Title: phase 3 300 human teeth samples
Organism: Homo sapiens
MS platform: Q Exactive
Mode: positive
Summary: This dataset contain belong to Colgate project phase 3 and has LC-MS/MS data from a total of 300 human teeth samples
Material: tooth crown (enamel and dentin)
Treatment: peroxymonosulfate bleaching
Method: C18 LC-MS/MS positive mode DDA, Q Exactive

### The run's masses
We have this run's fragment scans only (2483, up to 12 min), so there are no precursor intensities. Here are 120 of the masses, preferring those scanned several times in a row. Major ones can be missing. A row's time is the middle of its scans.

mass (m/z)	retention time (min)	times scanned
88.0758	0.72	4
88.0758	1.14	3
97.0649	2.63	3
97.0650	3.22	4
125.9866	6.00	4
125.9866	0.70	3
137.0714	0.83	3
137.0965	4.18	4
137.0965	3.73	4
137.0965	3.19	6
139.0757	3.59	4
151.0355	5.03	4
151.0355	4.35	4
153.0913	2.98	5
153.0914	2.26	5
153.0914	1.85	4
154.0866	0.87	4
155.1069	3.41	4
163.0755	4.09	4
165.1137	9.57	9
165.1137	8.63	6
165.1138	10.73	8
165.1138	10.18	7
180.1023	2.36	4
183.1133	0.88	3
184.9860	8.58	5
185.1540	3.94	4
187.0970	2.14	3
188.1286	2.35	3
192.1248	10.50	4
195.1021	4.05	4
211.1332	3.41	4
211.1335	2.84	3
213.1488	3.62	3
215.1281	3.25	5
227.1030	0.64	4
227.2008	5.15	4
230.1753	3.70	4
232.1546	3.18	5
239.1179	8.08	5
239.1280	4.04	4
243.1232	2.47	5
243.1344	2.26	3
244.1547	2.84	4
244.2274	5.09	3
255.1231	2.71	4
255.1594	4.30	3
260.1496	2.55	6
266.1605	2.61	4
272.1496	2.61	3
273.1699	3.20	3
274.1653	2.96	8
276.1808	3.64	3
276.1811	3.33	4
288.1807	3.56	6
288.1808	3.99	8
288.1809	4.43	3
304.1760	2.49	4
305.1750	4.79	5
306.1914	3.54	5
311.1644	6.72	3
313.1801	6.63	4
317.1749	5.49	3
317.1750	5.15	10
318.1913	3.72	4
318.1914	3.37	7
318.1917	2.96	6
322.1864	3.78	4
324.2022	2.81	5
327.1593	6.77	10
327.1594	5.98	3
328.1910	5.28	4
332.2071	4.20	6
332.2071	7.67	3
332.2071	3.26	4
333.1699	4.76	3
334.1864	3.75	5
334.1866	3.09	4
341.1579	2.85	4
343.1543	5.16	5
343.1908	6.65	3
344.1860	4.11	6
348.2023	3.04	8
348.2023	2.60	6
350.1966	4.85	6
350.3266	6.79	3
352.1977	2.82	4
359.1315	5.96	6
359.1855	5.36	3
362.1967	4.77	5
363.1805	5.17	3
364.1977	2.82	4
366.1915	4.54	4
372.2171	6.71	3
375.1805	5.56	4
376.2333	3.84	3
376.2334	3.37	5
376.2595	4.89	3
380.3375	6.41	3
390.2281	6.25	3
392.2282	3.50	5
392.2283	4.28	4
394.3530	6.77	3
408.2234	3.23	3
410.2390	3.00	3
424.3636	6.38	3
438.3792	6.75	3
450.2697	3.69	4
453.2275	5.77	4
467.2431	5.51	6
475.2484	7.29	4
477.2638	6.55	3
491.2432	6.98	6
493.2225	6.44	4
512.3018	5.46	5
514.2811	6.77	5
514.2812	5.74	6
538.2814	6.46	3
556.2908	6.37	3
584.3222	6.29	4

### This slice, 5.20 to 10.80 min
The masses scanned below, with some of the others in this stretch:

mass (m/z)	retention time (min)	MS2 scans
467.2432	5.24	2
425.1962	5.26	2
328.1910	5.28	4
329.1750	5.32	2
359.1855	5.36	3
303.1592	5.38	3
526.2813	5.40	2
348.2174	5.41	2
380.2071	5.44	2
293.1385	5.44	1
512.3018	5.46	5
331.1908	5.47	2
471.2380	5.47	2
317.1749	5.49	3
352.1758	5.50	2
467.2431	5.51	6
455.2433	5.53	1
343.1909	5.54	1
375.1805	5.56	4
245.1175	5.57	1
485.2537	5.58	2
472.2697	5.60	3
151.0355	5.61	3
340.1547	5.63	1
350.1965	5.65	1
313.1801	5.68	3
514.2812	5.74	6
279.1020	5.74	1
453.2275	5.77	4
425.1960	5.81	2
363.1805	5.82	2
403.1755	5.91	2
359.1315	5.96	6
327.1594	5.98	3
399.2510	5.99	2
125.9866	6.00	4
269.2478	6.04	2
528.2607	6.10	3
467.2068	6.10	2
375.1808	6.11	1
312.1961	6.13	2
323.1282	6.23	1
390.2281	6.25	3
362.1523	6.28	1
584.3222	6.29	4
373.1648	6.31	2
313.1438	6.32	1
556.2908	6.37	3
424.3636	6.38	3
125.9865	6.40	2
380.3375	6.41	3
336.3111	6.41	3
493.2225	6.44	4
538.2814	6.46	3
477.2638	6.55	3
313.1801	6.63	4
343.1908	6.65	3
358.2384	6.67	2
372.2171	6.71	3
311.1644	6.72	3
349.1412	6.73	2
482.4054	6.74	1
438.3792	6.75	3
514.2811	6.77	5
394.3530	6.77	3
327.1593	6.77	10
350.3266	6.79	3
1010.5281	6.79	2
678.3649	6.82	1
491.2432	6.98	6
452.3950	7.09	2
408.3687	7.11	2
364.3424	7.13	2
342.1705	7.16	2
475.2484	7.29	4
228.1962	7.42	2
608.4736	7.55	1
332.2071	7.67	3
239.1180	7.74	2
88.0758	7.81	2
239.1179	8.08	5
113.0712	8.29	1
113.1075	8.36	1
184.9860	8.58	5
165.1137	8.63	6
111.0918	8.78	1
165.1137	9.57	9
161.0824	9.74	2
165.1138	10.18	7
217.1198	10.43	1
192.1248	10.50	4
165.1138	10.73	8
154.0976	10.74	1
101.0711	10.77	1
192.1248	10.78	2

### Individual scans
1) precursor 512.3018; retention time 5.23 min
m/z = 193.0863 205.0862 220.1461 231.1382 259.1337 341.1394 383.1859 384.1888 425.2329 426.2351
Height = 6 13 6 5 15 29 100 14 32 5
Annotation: C30H42NO6+; most likely C30H38O6 as [M+NH4]+. No structure assigned. A better scan would help confirm this.
Peak formulas, by exact mass: 425.2329: C26H33O5+ loss of C4H9NO | 383.1859: C23H27O5+ loss of C7H15NO | 341.1394: C20H21O5+ loss of C10H21NO | 259.1337: C16H19O3+ | 231.1382: C15H19O2+ | 205.0862: C12H13O3+ | 193.0863: C11H13O3+

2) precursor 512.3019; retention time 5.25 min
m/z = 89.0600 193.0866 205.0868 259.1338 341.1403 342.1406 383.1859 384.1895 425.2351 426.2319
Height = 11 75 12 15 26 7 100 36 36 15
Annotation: The ion is C30H42NO6+.
Peak formulas, by exact mass: 425.2351: C29H31NO2+• | 383.1859: C23H27O5+ loss of C7H15NO | 341.1403: C20H21O5+ loss of C10H21NO | 259.1338: C16H19O3+ | 205.0868: C12H13O3+ | 193.0866: C11H13O3+

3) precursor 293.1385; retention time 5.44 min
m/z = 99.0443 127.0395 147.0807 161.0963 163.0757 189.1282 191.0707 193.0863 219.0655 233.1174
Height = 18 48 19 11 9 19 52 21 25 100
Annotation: Ion formula probably C16H21O5+.
Peak formulas, by exact mass: 233.1174: C14H17O3+ loss of C2H4O2 | 219.0655: C12H11O4+ loss of C4H10O | 193.0863: C11H13O3+ loss of C5H8O2 | 191.0707: C11H11O3+ loss of C5H10O2 | 189.1282: C13H17O+ loss of C3H4O4 | 163.0757: C10H11O2+ loss of C6H10O3 | 161.0963: C11H13O+ loss of C5H8O4 | 147.0807: C10H11O+ loss of C6H10O4 | 127.0395: C6H7O3+ loss of C10H14O2 | 99.0443: C5H7O2+ loss of C11H14O3

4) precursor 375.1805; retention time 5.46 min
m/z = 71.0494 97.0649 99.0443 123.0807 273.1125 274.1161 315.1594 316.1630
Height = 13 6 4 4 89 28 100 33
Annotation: C21H27O6+; most likely C21H26O6 as [M+H]+. No structure assigned.
Peak formulas, by exact mass: 315.1594: C19H23O4+ loss of C2H4O2 | 273.1125: C16H17O4+ loss of C5H10O2 | 99.0443: C5H7O2+ | 97.0649: C6H9O+ | 71.0494: C4H7O+

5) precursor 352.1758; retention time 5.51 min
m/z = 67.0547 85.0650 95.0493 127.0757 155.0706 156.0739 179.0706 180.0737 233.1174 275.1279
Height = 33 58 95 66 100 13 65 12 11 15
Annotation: C18H26NO6+; most likely C18H22O6 as [M+NH4]+. No structure assigned.
Peak formulas, by exact mass: 275.1279: C16H19O4+ loss of C2H7NO2 | 233.1174: C14H17O3+ loss of C4H9NO3 | 179.0706: C10H11O3+ loss of C8H15NO3 | 155.0706: C8H11O3+ loss of C10H15NO3 | 127.0757: C7H11O2+ | 95.0493: C6H7O+ | 85.0650: C5H9O+ | 67.0547: C5H7+

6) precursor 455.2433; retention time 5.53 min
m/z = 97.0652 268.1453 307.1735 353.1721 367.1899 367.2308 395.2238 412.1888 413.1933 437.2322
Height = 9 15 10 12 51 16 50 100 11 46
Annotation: The ion is C27H35O6+.
Peak formulas, by exact mass: 437.2322: C27H33O5+ loss of H2O | 412.1888: C24H28O6+• | 395.2238: C25H31O4+ loss of C2H4O2 | 367.1899: C23H27O4+ loss of C4H8O2 | 97.0652: C6H9O+

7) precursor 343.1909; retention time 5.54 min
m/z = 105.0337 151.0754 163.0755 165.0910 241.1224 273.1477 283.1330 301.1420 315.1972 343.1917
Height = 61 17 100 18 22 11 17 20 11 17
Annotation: The ion is C21H27O4+.
Peak formulas, by exact mass: 343.1917: C21H27O4+ (precursor) | 315.1972: C20H27O3+ loss of CO | 283.1330: C18H19O3+ loss of C3H8O | 241.1224: C16H17O2+ loss of C5H10O2 | 165.0910: C10H13O2+ loss of C11H14O2 | 163.0755: C10H11O2+ loss of C11H16O2 | 151.0754: C9H11O2+ loss of C12H16O2 | 105.0337: C7H5O+

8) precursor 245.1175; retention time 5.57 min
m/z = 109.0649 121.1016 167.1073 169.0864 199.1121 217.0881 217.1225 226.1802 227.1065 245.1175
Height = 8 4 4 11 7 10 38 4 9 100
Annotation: The ion is C15H17O3+.
Peak formulas, by exact mass: 245.1175: C15H17O3+ (precursor) | 227.1065: C15H15O2+ loss of H2O | 217.1225: C14H17O2+ loss of CO | 199.1121: C14H15O+ loss of CH2O2 | 169.0864: C9H13O3+ loss of C6H4 | 121.1016: C9H13+ loss of C6H4O3 | 109.0649: C7H9O+ loss of C8H8O2

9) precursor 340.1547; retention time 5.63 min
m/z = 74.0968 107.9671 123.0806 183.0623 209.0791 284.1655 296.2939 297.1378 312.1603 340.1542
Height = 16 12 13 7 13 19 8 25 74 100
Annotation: The ion is C20H22NO4+.
Peak formulas, by exact mass: 340.1542: C20H22NO4+ (precursor) | 312.1603: C19H22NO3+ loss of CO | 284.1655: C18H22NO2+ loss of C2O2 | 74.0968: C4H12N+

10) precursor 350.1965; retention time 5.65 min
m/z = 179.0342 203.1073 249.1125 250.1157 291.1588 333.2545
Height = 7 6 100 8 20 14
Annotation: C19H28NO5+; most likely C19H24O5 as [M+NH4]+. No structure assigned.
Peak formulas, by exact mass: 291.1588: C17H23O4+ loss of C2H5NO | 249.1125: C14H17O4+ loss of C5H11NO | 203.1073: C13H15O2+ loss of C6H13NO3 | 179.0342: C9H7O4+ loss of C10H21NO

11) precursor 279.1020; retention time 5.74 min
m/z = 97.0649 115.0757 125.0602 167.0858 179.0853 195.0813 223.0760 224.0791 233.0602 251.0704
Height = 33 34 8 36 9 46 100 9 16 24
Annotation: The ion is C18H15O3+.
Peak formulas, by exact mass: 251.0704: C16H11O3+ loss of C2H4 | 233.0602: C16H9O2+ loss of C2H6O | 223.0760: C15H11O2+ loss of C3H4O | 195.0813: C14H11O+ loss of C4H4O2 | 179.0853: C14H11+ loss of C4H4O3 | 167.0858: C13H11+ loss of C5H4O3 | 125.0602: C7H9O2+ loss of C11H6O | 97.0649: C6H9O+ loss of C12H6O2

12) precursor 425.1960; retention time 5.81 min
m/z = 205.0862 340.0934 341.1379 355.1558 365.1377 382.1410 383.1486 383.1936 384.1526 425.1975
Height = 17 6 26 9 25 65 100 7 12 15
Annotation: Ion formula probably C25H29O6+.
Peak formulas, by exact mass: 425.1975: C25H29O6+ (precursor) | 383.1486: C22H23O6+ loss of C3H6 | 382.1410: C22H22O6+• | 355.1558: C21H23O5+ loss of C4H6O | 341.1379: C20H21O5+ loss of C5H8O | 205.0862: C12H13O3+

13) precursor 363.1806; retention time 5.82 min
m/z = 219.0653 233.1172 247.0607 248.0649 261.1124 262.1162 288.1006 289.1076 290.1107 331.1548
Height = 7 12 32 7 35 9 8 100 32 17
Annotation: C20H27O6+; most likely C20H26O6 as [M+H]+. No structure assigned.
Peak formulas, by exact mass: 331.1548: C19H23O5+ loss of CH4O | 289.1076: C16H17O5+ loss of C4H10O | 261.1124: C15H17O4+ loss of C5H10O2 | 247.0607: C13H11O5+ loss of C7H16O | 233.1172: C14H17O3+ loss of C6H10O3 | 219.0653: C12H11O4+ loss of C8H16O2

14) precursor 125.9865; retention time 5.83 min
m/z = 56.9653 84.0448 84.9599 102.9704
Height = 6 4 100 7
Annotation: Probably not a sample metabolite as such: calcium adduct ion, CaC3H4NO2+.

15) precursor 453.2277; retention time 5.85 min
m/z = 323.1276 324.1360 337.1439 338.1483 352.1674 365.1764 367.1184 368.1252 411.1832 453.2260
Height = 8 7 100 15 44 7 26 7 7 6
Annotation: C27H33O6+; most likely C27H32O6 as [M+H]+. No structure assigned.
Peak formulas, by exact mass: 453.2260: C27H33O6+ (precursor) | 367.1184: C21H19O6+ loss of C6H14 | 365.1764: C23H25O4+ loss of C4H8O2 | 352.1674: C22H24O4+• | 337.1439: C21H21O4+ loss of C6H12O2 | 323.1276: C20H19O4+ loss of C7H14O2

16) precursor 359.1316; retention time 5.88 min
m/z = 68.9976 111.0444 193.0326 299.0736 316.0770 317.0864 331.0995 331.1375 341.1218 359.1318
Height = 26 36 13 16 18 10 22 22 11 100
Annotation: Ion formula probably C20H23O4S+.
Peak formulas, by exact mass: 359.1318: C20H23O4S+ (precursor) | 341.1218: C20H21O3S+ loss of H2O | 331.1375: C19H23O3S+ loss of CO | 331.0995: C18H19O4S+ loss of C2H4 | 316.0770: C17H16O4S+• | 299.0736: C17H15O3S+ loss of C3H8O | 193.0326: C10H9O2S+ loss of C10H14O2 | 111.0444: C6H7O2+ | 68.9976: C3HO2+

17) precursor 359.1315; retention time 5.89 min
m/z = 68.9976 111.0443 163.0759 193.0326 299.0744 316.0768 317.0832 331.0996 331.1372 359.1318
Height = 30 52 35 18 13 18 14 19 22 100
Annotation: Ion formula probably C20H23O4S+.
Peak formulas, by exact mass: 359.1318: C20H23O4S+ (precursor) | 331.1372: C19H23O3S+ loss of CO | 331.0996: C18H19O4S+ loss of C2H4 | 316.0768: C17H16O4S+• | 299.0744: C17H15O3S+ loss of C3H8O | 193.0326: C10H9O2S+ loss of C10H14O2 | 163.0759: C10H11O2+ loss of C10H12O2S | 111.0443: C6H7O2+ | 68.9976: C3HO2+

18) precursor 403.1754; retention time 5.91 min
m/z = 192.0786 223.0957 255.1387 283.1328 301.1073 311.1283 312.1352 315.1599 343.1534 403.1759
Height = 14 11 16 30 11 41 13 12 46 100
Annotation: C22H27O7+; most likely C22H26O7 as [M+H]+. No structure assigned.
Peak formulas, by exact mass: 403.1759: C22H27O7+ (precursor) | 315.1599: C19H23O4+ loss of C3H4O3 | 312.1352: C19H20O4+• | 311.1283: C19H19O4+ loss of C3H8O3 | 301.1073: C17H17O5+ loss of C5H10O2 | 283.1328: C18H19O3+ loss of C4H8O4 | 255.1387: C17H19O2+ loss of C5H8O5 | 192.0786: C11H12O3+•

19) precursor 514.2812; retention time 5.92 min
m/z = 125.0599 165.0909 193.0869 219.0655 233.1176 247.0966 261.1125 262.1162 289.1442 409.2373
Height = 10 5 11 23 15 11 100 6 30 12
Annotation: Ion formula probably C29H40NO7+. This ion alone may not settle the call.
Peak formulas, by exact mass: 409.2373: C26H33O4+ loss of C3H7NO3 | 289.1442: C17H21O4+ | 261.1125: C15H17O4+ | 247.0966: C14H15O4+ | 233.1176: C14H17O3+ | 219.0655: C12H11O4+ | 193.0869: C11H13O3+ | 165.0909: C10H13O2+ | 125.0599: C7H9O2+

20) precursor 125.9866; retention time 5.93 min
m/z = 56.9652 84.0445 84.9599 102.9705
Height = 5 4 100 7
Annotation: Probably not a sample metabolite as such: calcium adduct ion, CaC3H4NO2+.

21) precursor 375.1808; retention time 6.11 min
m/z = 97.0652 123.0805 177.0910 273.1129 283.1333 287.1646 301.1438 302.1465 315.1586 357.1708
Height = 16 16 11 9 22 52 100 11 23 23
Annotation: The ion is C21H27O6+.
Peak formulas, by exact mass: 357.1708: C21H25O5+ loss of H2O | 301.1438: C18H21O4+ loss of C3H6O2 | 287.1646: C18H23O3+ loss of C3H4O3 | 283.1333: C18H19O3+ loss of C3H8O3 | 273.1129: C16H17O4+ loss of C5H10O2 | 177.0910: C11H13O2+ loss of C10H14O4 | 97.0652: C6H9O+

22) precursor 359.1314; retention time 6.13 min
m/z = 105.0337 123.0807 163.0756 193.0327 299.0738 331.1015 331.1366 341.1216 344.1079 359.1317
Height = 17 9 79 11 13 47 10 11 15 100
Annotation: Ion formula probably C20H23O4S+.
Peak formulas, by exact mass: 359.1317: C20H23O4S+ (precursor) | 344.1079: C19H20O4S+• | 341.1216: C20H21O3S+ loss of H2O | 331.1366: C19H23O3S+ loss of CO | 331.1015: C18H19O4S+ loss of C2H4 | 299.0738: C17H15O3S+ loss of C3H8O | 193.0327: C10H9O2S+ loss of C10H14O2 | 163.0756: C10H11O2+ loss of C10H12O2S | 105.0337: C7H5O+

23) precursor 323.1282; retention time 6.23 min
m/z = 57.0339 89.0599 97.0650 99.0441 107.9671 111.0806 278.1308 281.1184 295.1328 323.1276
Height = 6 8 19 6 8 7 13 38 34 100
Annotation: The ion is C20H19O4+.
Peak formulas, by exact mass: 323.1276: C20H19O4+ (precursor) | 295.1328: C19H19O3+ loss of CO | 281.1184: C18H17O3+ loss of C2H2O | 278.1308: C19H18O2+• | 111.0806: C7H11O+ | 99.0441: C5H7O2+ | 97.0650: C6H9O+ | 57.0339: C3H5O+

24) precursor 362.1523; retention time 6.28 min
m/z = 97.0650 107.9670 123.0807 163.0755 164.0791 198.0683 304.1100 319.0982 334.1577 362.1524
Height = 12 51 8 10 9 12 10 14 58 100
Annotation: Precursor loses CO to 334.1577. Low-mass fragments fit 97.0650 C6H9O+. No confident formula. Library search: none.

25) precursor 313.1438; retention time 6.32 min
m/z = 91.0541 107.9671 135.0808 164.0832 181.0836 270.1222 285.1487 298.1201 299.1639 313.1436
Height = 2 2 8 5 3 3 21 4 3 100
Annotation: The ion is C19H21O4+.
Peak formulas, by exact mass: 313.1436: C19H21O4+ (precursor) | 298.1201: C18H18O4+• | 285.1487: C18H21O3+ loss of CO | 164.0832: C10H12O2+• | 135.0808: C9H11O+ loss of C10H10O3 | 91.0541: C7H7+

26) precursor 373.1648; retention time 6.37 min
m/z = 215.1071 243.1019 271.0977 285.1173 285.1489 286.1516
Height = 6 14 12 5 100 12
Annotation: Ion formula probably C21H25O6+.
Peak formulas, by exact mass: 285.1489: C18H21O3+ loss of C3H4O3 | 271.0977: C16H15O4+ loss of C5H10O2 | 243.1019: C15H15O3+ loss of C6H10O3 | 215.1071: C14H15O2+ loss of C7H10O4

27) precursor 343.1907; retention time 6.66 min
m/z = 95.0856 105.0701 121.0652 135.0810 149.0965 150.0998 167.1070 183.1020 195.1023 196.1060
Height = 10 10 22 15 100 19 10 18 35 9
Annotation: C21H27O4+; most likely C21H26O4 as [M+H]+. No structure assigned.
Structure candidates, most likely first: Cinerin ii, CC=CCC1=C(C)C(OC(=O)C2C(C=C(C)C(=O)OC)C2(C)C)CC1=O as [M+H-H2O]+ 0.15 | Trichoether B, CC=CC=CC=C(C=O)C(OCc1c(O)cccc1CCC)C(C)=O as [M+H]+ 0.07 | other 0.78
Peak formulas, by exact mass: 195.1023: C11H15O3+ loss of C10H12O | 183.1020: C10H15O3+ loss of C11H12O | 167.1070: C10H15O2+ loss of C11H12O2 | 149.0965: C10H13O+ loss of C11H14O3 | 135.0810: C9H11O+ | 121.0652: C8H9O+ | 105.0701: C8H9+ | 95.0856: C7H11+

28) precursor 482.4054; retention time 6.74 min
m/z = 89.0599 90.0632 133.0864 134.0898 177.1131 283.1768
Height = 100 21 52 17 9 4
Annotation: C25H56NO7+; most likely C25H52O7 as [M+NH4]+. No structure assigned. Class: Organooxygen compounds.
Structure candidates for C25H52O7 [M+NH4]+, most likely first: CCCCCCCCCCCCCOCCOCCOCCOCCOCCOCCO 0.38 | other 0.62

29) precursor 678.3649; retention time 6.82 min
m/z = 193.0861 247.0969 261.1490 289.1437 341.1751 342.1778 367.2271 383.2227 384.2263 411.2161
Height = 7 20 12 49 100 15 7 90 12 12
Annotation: Ion formula probably C39H52NO9+.
Peak formulas, by exact mass: 411.2161: C25H31O5+ | 383.2227: C24H31O4+ | 367.2271: C24H31O3+ | 341.1751: C21H25O4+ | 289.1437: C17H21O4+ | 261.1490: C16H21O3+ | 247.0969: C14H15O4+ | 193.0861: C11H13O3+

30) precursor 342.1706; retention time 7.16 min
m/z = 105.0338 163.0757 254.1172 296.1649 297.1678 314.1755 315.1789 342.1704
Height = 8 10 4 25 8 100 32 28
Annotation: The ion is C20H24NO4+.
Peak formulas, by exact mass: 342.1704: C20H24NO4+ (precursor) | 314.1755: C19H24NO3+ loss of CO | 296.1649: C19H22NO2+ loss of CH2O2 | 254.1172: C16H16NO2+ loss of C4H8O2 | 163.0757: C10H11O2+ loss of C10H13NO2 | 105.0338: C7H5O+

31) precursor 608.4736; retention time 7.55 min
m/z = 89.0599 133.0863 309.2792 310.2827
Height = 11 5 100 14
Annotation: C32H66NO9+; most likely C32H62O9 as [M+NH4]+. No structure assigned.
Structure candidates for C32H62O9 [M+NH4]+, most likely first: CCCCCCCCC=CCCCCCCCC(=O)OCCOCCOCCOCCOCCOCCOCCO (in silico) 0.21 | other 0.79
Peak formulas, by exact mass: 309.2792: C20H37O2+

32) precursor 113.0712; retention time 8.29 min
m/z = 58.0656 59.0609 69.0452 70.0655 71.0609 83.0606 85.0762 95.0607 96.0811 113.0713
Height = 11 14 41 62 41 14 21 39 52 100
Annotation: The ion is C5H9N2O+.
Peak formulas, by exact mass: 113.0713: C5H9N2O+ (precursor) | 95.0607: C5H7N2+ loss of H2O | 85.0762: C4H9N2+ loss of CO | 83.0606: C4H7N2+ loss of CH2O | 71.0609: C3H7N2+ loss of C2H2O | 70.0655: C4H8N+ loss of HNCO | 69.0452: C3H5N2+ loss of C2H4O | 59.0609: C2H7N2+ loss of C3H2O | 58.0656: C3H8N+ loss of C2HNO

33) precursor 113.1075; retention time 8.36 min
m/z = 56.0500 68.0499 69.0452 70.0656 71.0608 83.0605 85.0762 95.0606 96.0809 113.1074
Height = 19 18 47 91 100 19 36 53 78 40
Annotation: C6H13N2+; most likely C6H12N2 as [M+H]+. No structure assigned.
Peak formulas, by exact mass: 113.1074: C6H13N2+ (precursor) | 96.0809: C6H10N+ loss of NH3 | 85.0762: C4H9N2+ loss of C2H4 | 83.0605: C4H7N2+ loss of C2H6 | 71.0608: C3H7N2+ loss of C3H6 | 70.0656: C4H8N+ loss of C2H5N | 69.0452: C3H5N2+ loss of C3H8 | 68.0499: C4H6N+ loss of C2H7N | 56.0500: C3H6N+ loss of C3H7N

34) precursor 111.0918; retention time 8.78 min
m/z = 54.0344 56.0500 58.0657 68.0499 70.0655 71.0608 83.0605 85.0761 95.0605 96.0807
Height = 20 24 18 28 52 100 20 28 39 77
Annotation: The ion is C6H11N2+.
Peak formulas, by exact mass: 95.0605: C5H7N2+ loss of CH4 | 85.0761: C4H9N2+ loss of C2H2 | 83.0605: C4H7N2+ loss of C2H4 | 71.0608: C3H7N2+ loss of C3H4 | 70.0655: C4H8N+ loss of C2H3N | 68.0499: C4H6N+ loss of C2H5N | 58.0657: C3H8N+ loss of C3H3N | 56.0500: C3H6N+ loss of C3H5N | 54.0344: C3H4N+ loss of C3H7N

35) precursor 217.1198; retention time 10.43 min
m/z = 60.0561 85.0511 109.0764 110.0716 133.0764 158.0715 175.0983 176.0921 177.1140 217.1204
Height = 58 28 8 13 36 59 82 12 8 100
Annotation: C10H13N6+; most likely C10H12N6 as [M+H]+. No structure assigned.
Peak formulas, by exact mass: 217.1204: C10H13N6+ (precursor) | 175.0983: C9H11N4+ loss of CH2N2 | 158.0715: C9H8N3+ loss of CH5N3 | 133.0764: C8H9N2+ loss of C2H4N4 | 110.0716: C5H8N3+ loss of C5H5N3 | 109.0764: C6H9N2+ loss of C4H4N4

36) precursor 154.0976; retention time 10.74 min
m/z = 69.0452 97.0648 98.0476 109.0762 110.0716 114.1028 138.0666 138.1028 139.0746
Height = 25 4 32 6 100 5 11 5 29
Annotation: The ion is C7H12N3O+.
Peak formulas, by exact mass: 139.0746: C6H9N3O+• | 138.0666: C6H8N3O+ loss of CH4 | 110.0716: C5H8N3+ loss of C2H4O | 109.0762: C6H9N2+ loss of CH3NO | 97.0648: C6H9O+ loss of CH3N3 | 69.0452: C3H5N2+ loss of C4H7NO

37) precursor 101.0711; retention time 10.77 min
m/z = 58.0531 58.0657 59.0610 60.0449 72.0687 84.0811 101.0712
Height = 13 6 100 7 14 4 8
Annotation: C4H9N2O+; most likely C4H8N2O as [M+H]+. No structure assigned.
Peak formulas, by exact mass: 101.0712: C4H9N2O+ (precursor) | 60.0449: C2H6NO+ loss of C2H3N | 59.0610: C2H7N2+ loss of C2H2O | 58.0657: C3H8N+ loss of HNCO

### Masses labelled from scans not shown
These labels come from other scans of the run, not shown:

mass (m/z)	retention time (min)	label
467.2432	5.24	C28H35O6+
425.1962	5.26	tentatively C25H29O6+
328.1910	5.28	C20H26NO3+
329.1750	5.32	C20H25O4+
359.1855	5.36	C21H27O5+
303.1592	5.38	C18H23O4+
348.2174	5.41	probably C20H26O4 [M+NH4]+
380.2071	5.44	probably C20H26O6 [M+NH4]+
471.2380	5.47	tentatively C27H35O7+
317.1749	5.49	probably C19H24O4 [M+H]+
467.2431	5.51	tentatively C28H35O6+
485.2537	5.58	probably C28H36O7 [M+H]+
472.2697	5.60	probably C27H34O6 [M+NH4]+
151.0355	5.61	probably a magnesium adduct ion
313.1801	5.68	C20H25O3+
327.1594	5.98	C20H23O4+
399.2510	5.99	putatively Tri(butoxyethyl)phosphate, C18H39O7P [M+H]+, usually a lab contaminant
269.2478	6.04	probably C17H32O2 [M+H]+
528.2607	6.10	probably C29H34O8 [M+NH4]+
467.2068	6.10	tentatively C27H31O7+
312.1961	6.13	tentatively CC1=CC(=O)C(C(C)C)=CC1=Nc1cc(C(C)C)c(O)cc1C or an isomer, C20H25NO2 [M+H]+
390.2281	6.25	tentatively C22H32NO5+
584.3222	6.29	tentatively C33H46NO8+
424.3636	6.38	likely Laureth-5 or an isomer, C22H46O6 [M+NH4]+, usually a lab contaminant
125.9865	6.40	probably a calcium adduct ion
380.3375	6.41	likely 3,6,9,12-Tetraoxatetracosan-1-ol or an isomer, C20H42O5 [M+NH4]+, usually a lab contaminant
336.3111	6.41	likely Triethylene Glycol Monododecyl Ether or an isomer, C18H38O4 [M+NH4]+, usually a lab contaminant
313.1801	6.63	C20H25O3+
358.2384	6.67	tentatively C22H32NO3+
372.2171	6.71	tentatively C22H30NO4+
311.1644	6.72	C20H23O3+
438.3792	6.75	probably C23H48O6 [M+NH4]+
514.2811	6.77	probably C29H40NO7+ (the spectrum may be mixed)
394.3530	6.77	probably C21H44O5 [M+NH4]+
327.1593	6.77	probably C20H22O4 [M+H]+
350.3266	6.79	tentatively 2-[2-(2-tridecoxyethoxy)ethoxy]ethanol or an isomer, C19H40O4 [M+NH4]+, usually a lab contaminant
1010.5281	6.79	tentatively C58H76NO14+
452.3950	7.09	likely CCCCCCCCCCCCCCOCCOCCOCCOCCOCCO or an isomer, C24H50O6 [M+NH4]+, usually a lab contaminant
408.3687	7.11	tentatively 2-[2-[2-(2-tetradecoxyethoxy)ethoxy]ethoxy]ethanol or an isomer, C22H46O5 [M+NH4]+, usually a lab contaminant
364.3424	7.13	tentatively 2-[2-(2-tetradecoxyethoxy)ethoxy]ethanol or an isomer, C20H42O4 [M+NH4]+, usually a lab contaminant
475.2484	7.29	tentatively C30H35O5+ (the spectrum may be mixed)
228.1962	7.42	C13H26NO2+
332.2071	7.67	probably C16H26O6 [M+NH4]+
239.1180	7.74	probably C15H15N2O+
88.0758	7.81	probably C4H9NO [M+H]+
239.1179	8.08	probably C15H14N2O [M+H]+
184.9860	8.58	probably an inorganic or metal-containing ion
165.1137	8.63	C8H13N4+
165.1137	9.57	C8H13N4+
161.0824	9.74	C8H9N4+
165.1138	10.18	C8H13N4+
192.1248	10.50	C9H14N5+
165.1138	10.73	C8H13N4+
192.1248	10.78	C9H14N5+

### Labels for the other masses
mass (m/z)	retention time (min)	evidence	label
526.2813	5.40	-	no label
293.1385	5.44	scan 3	tentatively C16H21O5+
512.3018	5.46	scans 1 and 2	probably C30H38O6 [M+NH4]+
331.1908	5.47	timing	probably [M+H]+ of the molecule that gives 348.2174 (C20H26O4)
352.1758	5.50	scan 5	probably C18H22O6 [M+NH4]+
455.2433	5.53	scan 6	C27H35O6+
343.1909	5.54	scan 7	C21H27O4+
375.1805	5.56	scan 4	probably C21H26O6 [M+H]+
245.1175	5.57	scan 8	C15H17O3+
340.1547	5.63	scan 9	C20H22NO4+
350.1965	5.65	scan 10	probably C19H24O5 [M+NH4]+
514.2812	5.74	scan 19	tentatively C29H40NO7+
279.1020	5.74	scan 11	C18H15O3+
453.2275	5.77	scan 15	probably C27H32O6 [M+H]+
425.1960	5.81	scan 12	tentatively C25H29O6+
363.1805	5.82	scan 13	probably C20H26O6 [M+H]+
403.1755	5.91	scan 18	probably C22H26O7 [M+H]+
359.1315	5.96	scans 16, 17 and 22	tentatively C20H23O4S+
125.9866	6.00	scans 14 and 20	probably a calcium adduct ion
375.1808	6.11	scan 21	C21H27O6+
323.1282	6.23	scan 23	C20H19O4+
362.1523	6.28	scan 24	no label
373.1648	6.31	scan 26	tentatively C21H25O6+
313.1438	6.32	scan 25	C19H21O4+
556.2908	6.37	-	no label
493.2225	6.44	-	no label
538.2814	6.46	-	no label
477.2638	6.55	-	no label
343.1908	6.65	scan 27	probably C21H26O4 [M+H]+
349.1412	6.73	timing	probably [M+Na]+ of the molecule that gives 327.1593 (C20H22O4)
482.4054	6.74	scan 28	probably C25H52O7 [M+NH4]+
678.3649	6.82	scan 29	tentatively C39H52NO9+
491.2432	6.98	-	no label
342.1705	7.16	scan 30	C20H24NO4+
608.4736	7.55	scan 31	probably C32H62O9 [M+NH4]+
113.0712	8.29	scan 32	C5H9N2O+
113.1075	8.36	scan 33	probably C6H12N2 [M+H]+
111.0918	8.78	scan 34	C6H11N2+
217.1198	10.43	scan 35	probably C10H12N6 [M+H]+
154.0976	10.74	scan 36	C7H12N3O+
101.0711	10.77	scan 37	probably C4H8N2O [M+H]+

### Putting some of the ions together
- At 5.41 min, 2 masses probably come from one molecule, C20H26O4: 348.2174 [M+NH4]+ and 331.1908 [M+H]+.
- At 6.77 min, 2 masses probably come from one molecule, C20H22O4: 327.1593 [M+H]+ and 349.1412 [M+Na]+.